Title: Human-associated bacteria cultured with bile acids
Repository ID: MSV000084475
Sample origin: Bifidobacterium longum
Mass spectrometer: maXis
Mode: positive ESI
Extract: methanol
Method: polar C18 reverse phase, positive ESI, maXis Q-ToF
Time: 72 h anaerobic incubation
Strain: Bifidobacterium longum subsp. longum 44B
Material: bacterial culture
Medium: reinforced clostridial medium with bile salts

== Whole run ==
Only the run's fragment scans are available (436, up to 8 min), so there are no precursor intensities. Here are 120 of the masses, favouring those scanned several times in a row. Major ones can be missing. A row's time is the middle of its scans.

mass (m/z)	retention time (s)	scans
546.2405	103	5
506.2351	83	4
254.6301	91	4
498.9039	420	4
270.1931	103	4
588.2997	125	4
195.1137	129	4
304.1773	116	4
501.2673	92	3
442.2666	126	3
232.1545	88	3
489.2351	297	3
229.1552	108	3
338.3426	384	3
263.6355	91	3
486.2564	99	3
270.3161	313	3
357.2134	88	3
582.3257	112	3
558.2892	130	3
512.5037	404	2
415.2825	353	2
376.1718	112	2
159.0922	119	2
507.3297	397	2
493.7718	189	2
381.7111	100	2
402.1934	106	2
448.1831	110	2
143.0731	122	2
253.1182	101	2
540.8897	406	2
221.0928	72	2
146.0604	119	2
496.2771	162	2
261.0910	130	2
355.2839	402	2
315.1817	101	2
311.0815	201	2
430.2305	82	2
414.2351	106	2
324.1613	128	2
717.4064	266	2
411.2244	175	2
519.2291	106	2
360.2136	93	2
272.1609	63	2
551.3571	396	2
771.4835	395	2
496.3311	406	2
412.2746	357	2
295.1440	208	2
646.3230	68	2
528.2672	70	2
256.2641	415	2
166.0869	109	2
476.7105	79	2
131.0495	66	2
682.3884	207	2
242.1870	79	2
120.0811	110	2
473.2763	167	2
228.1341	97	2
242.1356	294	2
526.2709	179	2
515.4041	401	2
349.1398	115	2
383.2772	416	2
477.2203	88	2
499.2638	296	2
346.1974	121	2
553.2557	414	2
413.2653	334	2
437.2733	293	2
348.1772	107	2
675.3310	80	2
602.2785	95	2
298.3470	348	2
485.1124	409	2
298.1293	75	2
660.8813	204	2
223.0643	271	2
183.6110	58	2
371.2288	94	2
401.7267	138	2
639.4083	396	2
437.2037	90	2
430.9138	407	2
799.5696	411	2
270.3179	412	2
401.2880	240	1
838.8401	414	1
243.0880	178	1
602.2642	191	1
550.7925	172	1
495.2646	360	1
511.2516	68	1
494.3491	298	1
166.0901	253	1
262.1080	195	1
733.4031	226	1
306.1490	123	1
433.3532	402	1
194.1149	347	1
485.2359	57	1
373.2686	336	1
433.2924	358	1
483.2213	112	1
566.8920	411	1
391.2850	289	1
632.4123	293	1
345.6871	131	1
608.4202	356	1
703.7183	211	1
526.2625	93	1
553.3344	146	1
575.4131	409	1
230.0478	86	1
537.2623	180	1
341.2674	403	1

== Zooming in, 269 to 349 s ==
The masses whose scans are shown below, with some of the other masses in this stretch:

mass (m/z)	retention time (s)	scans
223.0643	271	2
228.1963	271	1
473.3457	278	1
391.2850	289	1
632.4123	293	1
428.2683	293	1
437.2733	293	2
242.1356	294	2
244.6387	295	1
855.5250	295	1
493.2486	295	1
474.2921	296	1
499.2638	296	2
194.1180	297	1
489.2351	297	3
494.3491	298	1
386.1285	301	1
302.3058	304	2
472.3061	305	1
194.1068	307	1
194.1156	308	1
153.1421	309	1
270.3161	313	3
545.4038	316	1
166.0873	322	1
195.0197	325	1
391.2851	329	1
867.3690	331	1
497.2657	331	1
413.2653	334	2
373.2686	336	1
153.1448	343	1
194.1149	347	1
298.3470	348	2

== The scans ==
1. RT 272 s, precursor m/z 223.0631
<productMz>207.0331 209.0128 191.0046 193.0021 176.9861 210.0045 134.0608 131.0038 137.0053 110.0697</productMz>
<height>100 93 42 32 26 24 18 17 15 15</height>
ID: Best ion formula, uncertain: C9H19S3+. This scan alone may not settle the call. Much of the strong signal is not assigned to this ion.

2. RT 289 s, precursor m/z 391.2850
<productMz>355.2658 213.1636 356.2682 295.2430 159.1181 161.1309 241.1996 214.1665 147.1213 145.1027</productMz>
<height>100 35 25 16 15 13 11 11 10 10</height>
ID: Composition C24H39O4+; not identified further. This scan alone may not settle the call.

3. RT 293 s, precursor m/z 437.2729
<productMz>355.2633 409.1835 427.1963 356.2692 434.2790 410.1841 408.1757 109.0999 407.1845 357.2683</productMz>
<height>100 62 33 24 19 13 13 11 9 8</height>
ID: Best ion formula, uncertain: C25H41O4S+. This scan alone may not settle the call. Much of the strong signal is not assigned to this ion.

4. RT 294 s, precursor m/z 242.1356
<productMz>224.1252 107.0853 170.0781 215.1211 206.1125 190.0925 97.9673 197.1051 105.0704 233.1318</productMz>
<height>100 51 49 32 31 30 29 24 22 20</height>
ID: Precursor loses H2O to 224.1252.

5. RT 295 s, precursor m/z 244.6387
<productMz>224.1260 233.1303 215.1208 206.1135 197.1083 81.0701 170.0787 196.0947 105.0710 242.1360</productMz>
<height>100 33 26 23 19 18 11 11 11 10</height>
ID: Unknown.

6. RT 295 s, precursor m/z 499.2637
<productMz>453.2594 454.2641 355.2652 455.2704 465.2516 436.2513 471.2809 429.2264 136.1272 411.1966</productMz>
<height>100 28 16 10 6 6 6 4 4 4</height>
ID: Best ion formula, uncertain: C27H40NaO7+. This scan alone may not settle the call. (p = 0.77).
Peak formulas, by exact mass:
- 355.2652: C24H35O2+
- 453.2594: C26H38NaO5+ loss of CH2O2

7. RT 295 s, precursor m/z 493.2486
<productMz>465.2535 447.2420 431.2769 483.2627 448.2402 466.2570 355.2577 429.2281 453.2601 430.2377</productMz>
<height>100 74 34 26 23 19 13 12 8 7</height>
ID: Precursor loses CO to 465.2535, CH2O2 to 447.2420. Candidate ion formulas, none certain: C24H37N4O5S+ 0.11.

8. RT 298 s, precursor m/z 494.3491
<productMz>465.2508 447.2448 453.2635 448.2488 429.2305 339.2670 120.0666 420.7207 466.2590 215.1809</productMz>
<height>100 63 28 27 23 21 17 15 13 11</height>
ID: Composition C28H48NO6+; not identified further. This scan alone may not settle the call. Much of the strong signal is not assigned to this ion.

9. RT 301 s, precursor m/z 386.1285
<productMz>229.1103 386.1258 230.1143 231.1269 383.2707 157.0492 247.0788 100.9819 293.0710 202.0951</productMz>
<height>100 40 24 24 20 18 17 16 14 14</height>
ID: Ion C18H20N5O3S+, likely [M+H]+ of C18H19N5O3S; structure open. (p = 0.78).
Peak formulas, by exact mass:
- 229.1103: C14H15NO2+•
- 247.0788: C14H15O2S+
- 293.0710: C12H13N4O3S+ loss of C6H7N
- 386.1258: precursor

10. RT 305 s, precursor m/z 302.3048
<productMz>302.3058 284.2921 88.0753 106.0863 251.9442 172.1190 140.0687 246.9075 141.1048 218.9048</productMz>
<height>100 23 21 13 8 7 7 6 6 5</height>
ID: Best ion formula, uncertain: C18H40NO2+.

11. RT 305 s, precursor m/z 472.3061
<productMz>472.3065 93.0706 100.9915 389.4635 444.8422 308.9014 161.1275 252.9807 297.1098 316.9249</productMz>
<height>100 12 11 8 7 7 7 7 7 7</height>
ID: Best ion formula, uncertain: C26H43NNaO5+. This scan alone may not settle the call.

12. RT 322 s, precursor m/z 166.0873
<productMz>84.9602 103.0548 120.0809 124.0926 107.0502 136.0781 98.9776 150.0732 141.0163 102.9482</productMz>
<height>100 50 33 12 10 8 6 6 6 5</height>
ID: Composition C9H12NO2+; not identified further. Much of the strong signal is not assigned to this ion.

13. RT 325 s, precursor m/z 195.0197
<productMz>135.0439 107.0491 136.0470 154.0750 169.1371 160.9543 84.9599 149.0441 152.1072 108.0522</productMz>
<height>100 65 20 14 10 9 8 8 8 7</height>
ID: Candidate ion formulas, none certain: C10H8ClO2+ 0.12.

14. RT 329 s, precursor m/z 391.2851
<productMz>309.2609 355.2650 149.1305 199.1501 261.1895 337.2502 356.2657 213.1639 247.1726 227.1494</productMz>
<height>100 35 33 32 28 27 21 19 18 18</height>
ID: Composition C24H39O4+; not identified further. Much of the strong signal is not assigned to this ion.

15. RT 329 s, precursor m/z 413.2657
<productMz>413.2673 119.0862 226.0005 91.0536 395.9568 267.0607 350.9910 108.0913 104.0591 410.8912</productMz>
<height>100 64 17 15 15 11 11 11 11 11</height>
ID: Best ion formula, uncertain: C24H38NaO4+.

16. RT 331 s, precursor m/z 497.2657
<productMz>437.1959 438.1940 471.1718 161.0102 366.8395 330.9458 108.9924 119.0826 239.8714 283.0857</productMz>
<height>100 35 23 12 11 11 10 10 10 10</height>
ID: Precursor loses C3H9N to 438.1940.

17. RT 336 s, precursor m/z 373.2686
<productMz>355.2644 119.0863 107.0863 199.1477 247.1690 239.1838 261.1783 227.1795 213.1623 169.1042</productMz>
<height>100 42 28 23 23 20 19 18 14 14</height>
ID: Best ion formula, uncertain: C19H37N2O5+. This scan alone may not settle the call. Much of the strong signal is not assigned to this ion.

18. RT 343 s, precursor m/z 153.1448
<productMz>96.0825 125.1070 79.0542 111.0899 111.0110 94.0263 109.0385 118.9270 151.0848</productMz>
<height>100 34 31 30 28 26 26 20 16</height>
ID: No annotation.

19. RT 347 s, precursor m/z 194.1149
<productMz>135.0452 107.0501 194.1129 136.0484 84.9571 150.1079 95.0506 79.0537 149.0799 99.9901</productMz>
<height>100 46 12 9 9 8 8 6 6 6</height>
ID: Unassigned.

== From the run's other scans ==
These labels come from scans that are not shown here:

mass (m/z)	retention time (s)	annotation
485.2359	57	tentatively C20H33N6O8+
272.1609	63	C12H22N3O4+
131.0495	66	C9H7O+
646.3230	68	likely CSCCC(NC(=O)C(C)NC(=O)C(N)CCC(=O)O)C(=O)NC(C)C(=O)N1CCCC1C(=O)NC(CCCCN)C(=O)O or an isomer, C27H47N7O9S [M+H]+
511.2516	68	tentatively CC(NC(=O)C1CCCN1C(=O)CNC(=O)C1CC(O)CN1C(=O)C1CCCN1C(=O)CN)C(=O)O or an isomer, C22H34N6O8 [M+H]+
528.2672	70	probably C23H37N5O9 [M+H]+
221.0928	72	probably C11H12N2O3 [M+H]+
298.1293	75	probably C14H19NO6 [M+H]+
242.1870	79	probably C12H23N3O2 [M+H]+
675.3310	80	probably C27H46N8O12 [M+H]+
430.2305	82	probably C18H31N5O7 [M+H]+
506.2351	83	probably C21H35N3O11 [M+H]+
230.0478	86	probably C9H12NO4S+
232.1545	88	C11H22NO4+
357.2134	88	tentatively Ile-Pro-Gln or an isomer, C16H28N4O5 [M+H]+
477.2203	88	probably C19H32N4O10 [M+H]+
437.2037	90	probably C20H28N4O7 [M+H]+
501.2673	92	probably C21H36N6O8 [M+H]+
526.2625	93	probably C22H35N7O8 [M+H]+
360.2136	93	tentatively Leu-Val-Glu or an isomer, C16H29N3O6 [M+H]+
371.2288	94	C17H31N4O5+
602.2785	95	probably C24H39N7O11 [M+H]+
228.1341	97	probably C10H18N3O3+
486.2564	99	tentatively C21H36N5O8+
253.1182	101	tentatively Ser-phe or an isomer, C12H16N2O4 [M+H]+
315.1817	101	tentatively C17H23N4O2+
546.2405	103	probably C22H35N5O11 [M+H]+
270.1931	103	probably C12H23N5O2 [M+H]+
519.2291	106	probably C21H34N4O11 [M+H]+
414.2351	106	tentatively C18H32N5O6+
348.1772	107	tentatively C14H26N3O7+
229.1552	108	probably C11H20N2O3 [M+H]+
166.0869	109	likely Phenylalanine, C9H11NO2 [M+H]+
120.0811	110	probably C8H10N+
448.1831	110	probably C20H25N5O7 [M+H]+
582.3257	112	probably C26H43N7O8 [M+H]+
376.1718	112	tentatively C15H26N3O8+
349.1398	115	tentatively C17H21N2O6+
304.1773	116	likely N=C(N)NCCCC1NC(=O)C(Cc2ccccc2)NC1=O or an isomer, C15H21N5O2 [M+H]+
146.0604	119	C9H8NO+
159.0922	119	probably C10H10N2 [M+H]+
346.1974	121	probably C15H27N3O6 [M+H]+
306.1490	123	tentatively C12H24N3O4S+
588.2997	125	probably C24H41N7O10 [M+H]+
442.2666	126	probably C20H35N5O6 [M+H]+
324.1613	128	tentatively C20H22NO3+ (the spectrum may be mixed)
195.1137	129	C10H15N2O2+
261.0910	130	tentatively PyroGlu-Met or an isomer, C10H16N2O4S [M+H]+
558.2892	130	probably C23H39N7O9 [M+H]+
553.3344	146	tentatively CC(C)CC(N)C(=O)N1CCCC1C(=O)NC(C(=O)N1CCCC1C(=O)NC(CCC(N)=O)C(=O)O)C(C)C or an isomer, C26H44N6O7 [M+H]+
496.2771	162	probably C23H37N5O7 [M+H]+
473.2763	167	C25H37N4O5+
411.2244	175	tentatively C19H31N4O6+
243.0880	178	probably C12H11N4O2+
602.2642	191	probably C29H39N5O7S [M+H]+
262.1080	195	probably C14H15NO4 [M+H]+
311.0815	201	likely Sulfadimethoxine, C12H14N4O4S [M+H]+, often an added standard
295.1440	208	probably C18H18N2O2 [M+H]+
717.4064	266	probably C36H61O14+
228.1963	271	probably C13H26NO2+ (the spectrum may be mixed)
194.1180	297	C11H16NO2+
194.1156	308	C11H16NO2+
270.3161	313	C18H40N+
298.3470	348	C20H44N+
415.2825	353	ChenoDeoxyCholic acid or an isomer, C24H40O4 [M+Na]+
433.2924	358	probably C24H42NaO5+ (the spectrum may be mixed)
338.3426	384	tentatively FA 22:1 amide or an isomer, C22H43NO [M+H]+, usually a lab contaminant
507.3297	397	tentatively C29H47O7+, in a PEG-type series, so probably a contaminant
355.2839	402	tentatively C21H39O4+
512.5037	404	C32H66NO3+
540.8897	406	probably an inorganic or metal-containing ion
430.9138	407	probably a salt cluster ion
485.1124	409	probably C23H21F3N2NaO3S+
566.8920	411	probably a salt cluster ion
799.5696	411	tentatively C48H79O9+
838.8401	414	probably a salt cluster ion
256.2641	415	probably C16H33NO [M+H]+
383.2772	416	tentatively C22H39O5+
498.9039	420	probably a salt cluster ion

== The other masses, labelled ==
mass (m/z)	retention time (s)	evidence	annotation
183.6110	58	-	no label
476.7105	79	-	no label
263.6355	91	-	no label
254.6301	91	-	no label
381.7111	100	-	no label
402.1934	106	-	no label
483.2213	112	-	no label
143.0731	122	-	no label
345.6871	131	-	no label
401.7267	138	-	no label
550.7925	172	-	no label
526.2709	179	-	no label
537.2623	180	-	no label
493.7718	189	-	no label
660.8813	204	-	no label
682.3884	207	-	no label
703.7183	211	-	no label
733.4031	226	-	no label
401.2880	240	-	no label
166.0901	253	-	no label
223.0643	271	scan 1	tentatively C9H19S3+ (the spectrum may be mixed)
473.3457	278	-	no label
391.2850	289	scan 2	probably C24H39O4+
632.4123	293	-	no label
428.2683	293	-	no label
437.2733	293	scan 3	tentatively C25H41O4S+ (the spectrum may be mixed)
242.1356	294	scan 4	no label
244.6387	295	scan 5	no label
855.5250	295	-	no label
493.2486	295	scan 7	no label
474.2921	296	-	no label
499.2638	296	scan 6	tentatively C27H40NaO7+
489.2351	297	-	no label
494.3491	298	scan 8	probably C28H48NO6+ (the spectrum may be mixed)
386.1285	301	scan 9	probably C18H19N5O3S [M+H]+
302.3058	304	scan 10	tentatively C18H40NO2+
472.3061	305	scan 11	tentatively C26H43NNaO5+
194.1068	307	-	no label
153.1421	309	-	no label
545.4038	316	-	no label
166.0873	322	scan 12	probably C9H12NO2+ (the spectrum may be mixed)
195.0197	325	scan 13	no label
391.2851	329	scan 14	probably C24H39O4+ (the spectrum may be mixed)
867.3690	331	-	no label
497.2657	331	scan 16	no label
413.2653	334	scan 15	tentatively C24H38NaO4+
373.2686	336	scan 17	tentatively C19H37N2O5+ (the spectrum may be mixed)
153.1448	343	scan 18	no label
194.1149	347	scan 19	no label
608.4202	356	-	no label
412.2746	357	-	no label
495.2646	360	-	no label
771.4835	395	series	probably a PEG-type polymer or detergent, in a series with steps of C2H4O
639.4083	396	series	probably a PEG-type polymer or detergent, in a series with steps of C2H4O
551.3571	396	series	probably a PEG-type polymer or detergent, in a series with steps of C2H4O
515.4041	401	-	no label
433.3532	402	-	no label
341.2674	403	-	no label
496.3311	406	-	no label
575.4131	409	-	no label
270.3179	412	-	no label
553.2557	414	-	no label